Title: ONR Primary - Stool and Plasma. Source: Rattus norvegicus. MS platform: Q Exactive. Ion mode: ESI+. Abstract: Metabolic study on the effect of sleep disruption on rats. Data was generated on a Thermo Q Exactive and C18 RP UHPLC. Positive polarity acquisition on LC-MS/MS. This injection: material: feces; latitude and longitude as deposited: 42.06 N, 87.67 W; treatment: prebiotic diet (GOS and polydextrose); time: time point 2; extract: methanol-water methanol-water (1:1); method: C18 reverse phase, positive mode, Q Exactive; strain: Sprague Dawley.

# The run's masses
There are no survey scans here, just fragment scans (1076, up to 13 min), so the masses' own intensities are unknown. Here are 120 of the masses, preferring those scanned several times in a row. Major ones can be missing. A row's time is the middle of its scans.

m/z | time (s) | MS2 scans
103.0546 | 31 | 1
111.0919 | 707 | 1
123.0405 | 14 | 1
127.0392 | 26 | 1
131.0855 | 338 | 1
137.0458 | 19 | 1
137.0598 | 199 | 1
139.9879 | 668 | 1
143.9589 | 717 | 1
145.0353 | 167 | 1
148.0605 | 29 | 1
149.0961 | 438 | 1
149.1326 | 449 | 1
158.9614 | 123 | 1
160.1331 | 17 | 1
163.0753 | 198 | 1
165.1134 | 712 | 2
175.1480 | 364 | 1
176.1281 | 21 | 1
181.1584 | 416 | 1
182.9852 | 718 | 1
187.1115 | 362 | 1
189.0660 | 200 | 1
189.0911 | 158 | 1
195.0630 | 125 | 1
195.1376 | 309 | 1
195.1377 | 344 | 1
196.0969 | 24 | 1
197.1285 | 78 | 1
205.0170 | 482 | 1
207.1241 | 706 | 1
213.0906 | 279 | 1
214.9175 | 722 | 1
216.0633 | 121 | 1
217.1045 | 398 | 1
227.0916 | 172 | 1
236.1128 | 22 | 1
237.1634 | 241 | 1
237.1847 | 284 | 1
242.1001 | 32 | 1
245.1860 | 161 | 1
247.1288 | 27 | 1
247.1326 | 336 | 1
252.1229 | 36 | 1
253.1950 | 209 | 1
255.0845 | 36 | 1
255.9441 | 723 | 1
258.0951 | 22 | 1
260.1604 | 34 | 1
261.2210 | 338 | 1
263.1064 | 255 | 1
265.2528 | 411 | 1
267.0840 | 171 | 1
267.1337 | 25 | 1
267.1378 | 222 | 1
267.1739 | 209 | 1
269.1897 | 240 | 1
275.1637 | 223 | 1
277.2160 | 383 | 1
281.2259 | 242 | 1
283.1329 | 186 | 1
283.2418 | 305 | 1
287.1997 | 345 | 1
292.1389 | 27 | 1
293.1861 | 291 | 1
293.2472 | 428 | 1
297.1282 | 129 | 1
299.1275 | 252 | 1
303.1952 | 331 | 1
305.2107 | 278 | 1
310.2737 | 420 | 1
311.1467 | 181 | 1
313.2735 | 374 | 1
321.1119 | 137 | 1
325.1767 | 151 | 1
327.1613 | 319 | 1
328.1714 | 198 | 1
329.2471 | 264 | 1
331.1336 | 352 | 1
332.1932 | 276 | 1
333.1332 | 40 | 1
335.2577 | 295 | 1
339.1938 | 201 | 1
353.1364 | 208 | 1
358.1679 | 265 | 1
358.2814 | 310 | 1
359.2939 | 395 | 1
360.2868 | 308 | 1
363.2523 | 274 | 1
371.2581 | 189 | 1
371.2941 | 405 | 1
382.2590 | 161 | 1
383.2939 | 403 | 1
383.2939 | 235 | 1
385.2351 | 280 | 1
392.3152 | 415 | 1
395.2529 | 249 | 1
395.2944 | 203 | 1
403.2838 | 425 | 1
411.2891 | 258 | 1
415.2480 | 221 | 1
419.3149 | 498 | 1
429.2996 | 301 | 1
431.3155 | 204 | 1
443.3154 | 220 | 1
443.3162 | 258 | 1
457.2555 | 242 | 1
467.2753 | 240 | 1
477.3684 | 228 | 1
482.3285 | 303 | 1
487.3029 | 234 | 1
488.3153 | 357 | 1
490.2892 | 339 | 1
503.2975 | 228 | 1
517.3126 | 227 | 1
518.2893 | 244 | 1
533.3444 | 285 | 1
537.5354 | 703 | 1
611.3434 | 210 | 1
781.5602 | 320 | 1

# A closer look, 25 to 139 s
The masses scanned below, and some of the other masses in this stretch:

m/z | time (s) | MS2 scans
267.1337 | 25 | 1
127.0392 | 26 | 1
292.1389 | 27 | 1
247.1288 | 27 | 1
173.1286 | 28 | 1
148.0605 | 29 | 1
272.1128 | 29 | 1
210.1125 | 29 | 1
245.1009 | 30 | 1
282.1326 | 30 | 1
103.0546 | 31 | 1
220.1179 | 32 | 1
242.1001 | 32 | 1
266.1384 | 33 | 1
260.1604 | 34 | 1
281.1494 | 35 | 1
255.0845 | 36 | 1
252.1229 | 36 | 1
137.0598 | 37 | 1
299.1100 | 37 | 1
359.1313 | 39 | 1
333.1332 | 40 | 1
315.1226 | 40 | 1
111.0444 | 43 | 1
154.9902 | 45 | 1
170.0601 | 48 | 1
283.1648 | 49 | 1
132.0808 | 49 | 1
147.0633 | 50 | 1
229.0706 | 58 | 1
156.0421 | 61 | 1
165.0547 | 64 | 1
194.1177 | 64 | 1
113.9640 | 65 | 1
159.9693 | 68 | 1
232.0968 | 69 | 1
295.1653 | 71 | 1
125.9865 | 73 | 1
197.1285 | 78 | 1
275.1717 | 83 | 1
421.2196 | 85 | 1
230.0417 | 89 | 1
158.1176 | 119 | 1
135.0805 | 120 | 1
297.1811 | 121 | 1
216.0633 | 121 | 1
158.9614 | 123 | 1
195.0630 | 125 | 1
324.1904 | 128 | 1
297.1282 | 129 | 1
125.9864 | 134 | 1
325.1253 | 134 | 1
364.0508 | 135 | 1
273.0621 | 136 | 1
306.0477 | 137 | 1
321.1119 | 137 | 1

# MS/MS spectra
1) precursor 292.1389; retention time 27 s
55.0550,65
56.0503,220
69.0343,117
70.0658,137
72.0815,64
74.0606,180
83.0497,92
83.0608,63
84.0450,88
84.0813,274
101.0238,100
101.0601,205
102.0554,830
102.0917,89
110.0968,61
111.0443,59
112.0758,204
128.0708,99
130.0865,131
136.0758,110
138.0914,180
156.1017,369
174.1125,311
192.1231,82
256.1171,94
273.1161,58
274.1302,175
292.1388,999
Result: Composition C12H22NO7+; not identified further.
Peaks: 292.1388: precursor; 192.1231: C8H18NO4+; 174.1125: C8H16NO3+; 156.1017: C8H14NO2+; 138.0914: C8H12NO+; 136.0758: C8H10NO+; 130.0865: C6H12NO2+; 128.0708: C6H10NO2+; 112.0758: C6H10NO+; 111.0443: C6H7O2+; 110.0968: C7H12N+; 102.0917: C5H12NO+; 102.0554: C4H8NO2+; 101.0601: C5H9O2+; 101.0238: C4H5O3+; 84.0813: C5H10N+; 84.0450: C4H6NO+; 83.0497: C5H7O+; 74.0606: C3H8NO+; 72.0815: C4H10N+; 70.0658: C4H8N+; 69.0343: C4H5O+; 56.0503: C3H6N+; 55.0550: C4H7+

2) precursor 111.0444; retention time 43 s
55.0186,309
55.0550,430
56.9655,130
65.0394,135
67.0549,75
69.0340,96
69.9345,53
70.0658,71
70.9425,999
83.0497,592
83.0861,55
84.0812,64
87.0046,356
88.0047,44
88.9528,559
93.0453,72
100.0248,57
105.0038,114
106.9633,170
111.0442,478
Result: Composition C6H7O2+; not identified further.

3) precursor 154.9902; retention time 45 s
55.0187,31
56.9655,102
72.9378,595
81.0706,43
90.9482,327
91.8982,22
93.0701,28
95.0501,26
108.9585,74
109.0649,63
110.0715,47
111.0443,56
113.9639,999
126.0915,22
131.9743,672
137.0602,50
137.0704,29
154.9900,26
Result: Likely inorganic or metal-containing ion.

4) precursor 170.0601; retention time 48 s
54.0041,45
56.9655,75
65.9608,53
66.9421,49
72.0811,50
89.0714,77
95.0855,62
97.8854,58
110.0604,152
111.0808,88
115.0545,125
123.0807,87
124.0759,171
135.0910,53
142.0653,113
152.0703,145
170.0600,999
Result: Composition C11H8NO+; not identified further. This scan alone may not settle the call.

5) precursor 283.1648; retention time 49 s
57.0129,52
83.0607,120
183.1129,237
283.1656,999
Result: Ion formula probably C14H23N2O4+. Another ion of the same compound would help confirm this.
Peaks: 283.1656: precursor; 183.1129: C9H15N2O2+; 83.0607: C4H7N2+

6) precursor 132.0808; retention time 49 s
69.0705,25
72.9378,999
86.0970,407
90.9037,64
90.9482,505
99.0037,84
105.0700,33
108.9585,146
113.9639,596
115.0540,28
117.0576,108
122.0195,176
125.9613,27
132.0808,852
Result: Ion formula probably C9H10N+. Some main peaks are unassigned, so the spectrum may be mixed.

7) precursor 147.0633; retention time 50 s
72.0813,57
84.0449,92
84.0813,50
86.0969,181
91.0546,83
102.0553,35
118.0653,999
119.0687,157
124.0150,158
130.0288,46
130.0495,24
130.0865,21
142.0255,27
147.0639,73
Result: No confident match or formula.

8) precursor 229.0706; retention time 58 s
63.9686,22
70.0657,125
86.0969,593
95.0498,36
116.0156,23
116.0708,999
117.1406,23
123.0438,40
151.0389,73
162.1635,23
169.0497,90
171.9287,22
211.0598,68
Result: Fragments with one fitting formula: 169.0497 C8H9O4+, 70.0657 C4H8N+.

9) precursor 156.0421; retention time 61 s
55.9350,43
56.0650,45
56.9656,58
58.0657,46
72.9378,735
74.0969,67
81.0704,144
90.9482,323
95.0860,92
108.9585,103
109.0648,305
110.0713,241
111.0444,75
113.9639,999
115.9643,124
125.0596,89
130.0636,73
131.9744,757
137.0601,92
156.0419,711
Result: Fragments with one fitting formula: 111.0444 C6H7O2+.

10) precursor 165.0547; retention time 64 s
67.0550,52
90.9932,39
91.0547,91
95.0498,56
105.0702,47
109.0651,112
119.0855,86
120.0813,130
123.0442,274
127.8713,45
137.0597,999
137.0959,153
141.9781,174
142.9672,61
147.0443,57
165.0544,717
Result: Mass differences fit CO to 137.0597, C2H2O to 123.0442. Ranked ion formulas (unconfirmed): C9H9O3+, score 0.91. If C9H9O3+: fragments: 147.0443 C9H7O2+, 137.0597 C8H9O2+, 123.0442 C7H7O2+, 109.0651 C7H9O+, 95.0498 C6H7O+, 91.0547 C7H7+, 67.0550 C5H7+.

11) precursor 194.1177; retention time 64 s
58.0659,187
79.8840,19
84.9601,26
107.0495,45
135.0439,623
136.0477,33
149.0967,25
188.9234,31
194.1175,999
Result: Tentatively (4-carboxyphenyl)methyl-trimethylazanium, C[N+](C)(C)Cc1ccc(C(=O)O)cc1 (C11H16NO2, [M]+).
Peaks: 194.1175: precursor; 135.0439: C8H7O2+; 107.0495: C7H7O+; 58.0659: C3H8N+
Ranked candidates for C11H16NO2 [M]+: (4-carboxyphenyl)methyl-trimethylazanium, C[N+](C)(C)Cc1ccc(C(=O)O)cc1 (57%); (3-carboxyphenyl)methyl-trimethylazanium, C[N+](C)(C)Cc1cccc(C(=O)O)c1 (6%); none of these (37%)

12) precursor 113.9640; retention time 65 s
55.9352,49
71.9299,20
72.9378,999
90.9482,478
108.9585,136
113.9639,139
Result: Probably not a sample metabolite as such: iron adduct ion, FeC2H4NO+.

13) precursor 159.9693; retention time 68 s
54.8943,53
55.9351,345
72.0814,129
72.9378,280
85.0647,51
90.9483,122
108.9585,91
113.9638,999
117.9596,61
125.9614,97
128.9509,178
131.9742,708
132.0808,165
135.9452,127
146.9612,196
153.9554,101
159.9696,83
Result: Likely inorganic or metal-containing ion.

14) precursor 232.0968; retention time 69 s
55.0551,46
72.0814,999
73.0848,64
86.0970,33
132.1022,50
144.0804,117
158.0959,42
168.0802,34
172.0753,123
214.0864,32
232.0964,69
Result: Composition C13H14NO3+; not identified further.

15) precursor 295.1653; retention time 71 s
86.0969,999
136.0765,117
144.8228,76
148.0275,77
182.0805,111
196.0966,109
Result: Tentatively H-Leu-Tyr-OH, CC(C)CC(N)C(=O)NC(Cc1ccc(O)cc1)C(=O)O or a related isomer (C15H22N2O4, [M+H]+). Class: Carboxylic acids and derivatives.
Peaks: 196.0966: C10H14NO3+; 182.0805: C9H12NO3+; 136.0765: C8H10NO+; 86.0969: C5H12N+

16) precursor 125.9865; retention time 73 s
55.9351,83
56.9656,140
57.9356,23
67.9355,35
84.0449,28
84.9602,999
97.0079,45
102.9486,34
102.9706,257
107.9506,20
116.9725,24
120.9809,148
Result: Probably not a sample metabolite as such: calcium adduct ion, CaC3H4NO2+.

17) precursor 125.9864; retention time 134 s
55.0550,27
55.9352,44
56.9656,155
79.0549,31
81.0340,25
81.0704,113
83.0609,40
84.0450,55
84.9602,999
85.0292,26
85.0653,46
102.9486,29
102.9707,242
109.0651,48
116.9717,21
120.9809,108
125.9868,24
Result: Probably not a sample metabolite as such: calcium adduct ion, CaC3H4NO2+.

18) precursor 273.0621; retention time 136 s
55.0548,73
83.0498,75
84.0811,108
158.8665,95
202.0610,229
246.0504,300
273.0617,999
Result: Ion formula probably C12H9N4O4+. This scan alone may not settle the call.
Peaks: 273.0617: precursor; 246.0504: C11H8N3O4+; 202.0610: C10H8N3O2+
Ranked candidates for C12H8N4O4 [M+H]+: 10-methyl-2,4-dioxobenzo[g]pteridine-7-carboxylic acid, Cn1c2nc(=O)[nH]c(=O)c-2nc2cc(C(=O)O)ccc21 (7%); 8-methyl-2,4-dioxo-1H-benzo[g]pteridine-7-carboxylic acid, Cc1cc2nc3[nH]c(=O)[nH]c(=O)c3nc2cc1C(=O)O (4%); 7-methyl-2,4-dioxo-1H-benzo[g]pteridine-8-carboxylic acid, Cc1cc2nc3c(=O)[nH]c(=O)[nH]c3nc2cc1C(=O)O (3%); none of these (86%)

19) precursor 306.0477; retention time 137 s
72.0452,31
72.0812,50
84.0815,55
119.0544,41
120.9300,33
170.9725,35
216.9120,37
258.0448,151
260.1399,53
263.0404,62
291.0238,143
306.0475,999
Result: Mass differences fit CH4S to 258.0448. Fragments with one fitting formula: 72.0812 C4H10N+.

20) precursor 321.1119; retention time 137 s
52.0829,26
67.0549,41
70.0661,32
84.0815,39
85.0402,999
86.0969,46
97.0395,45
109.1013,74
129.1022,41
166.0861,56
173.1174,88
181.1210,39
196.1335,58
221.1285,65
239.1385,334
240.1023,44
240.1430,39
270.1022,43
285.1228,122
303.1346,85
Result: Fragments with one fitting formula: 173.1174 C9H17O3+, 109.1013 C8H13+, 85.0402 C3H5N2O+.

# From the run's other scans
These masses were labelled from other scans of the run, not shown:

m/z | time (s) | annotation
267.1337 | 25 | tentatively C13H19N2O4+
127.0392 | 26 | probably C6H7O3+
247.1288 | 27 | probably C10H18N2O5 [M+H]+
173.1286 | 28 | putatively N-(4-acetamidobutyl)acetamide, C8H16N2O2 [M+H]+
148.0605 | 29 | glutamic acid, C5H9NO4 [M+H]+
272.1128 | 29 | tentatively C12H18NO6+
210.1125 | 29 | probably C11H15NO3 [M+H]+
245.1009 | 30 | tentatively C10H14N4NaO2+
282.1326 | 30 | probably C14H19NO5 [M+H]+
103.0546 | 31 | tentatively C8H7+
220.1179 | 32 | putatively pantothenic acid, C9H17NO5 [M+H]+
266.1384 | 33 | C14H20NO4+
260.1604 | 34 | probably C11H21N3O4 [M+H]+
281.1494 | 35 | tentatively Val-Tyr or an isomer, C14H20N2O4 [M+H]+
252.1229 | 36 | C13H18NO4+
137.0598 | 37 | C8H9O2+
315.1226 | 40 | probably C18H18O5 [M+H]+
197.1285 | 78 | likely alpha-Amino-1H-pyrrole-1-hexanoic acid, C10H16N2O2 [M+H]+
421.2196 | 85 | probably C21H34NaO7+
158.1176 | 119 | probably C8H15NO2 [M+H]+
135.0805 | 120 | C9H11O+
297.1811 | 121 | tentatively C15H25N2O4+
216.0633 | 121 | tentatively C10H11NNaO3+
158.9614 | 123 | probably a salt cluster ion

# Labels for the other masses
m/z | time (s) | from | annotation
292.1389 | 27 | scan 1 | C12H22NO7+
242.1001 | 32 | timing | probably [M+Na]+ of the molecule that gives 220.1179 (putatively pantothenic acid)
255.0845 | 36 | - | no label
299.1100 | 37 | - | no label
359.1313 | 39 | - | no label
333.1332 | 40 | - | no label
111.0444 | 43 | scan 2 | probably C6H7O2+
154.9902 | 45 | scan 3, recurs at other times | probably an inorganic or metal-containing ion (perhaps background, or a peak's tail)
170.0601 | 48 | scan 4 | probably C11H8NO+
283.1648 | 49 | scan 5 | tentatively C14H23N2O4+
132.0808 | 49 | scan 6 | tentatively C9H10N+ (the spectrum may be mixed)
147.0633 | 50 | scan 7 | no label
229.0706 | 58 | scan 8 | no label
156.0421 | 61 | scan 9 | no label
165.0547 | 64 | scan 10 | no label
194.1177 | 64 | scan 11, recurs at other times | tentatively (4-carboxyphenyl)methyl-trimethylazanium, C11H16NO2 [M]+, usually a lab contaminant (perhaps background, or a peak's tail)
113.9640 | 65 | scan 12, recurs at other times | probably an iron adduct ion (perhaps background, or a peak's tail)
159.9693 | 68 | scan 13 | probably an inorganic or metal-containing ion
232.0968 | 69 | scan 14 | probably C13H14NO3+
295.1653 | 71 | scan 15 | tentatively H-Leu-Tyr-OH or an isomer, C15H22N2O4 [M+H]+
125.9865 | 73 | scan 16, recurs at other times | probably a calcium adduct ion (perhaps background, or a peak's tail)
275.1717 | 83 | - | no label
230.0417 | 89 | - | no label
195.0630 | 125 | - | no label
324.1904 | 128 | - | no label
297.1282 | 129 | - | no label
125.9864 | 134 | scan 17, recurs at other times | probably a calcium adduct ion (perhaps background, or a peak's tail)
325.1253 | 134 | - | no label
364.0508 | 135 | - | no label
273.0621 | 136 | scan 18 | tentatively C12H9N4O4+
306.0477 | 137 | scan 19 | no label
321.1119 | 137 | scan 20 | no label

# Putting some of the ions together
- At 32 s, 2 masses probably come from one molecule, putatively pantothenic acid (C9H17NO5): 220.1179 [M+H]+ and 242.1001 [M+Na]+.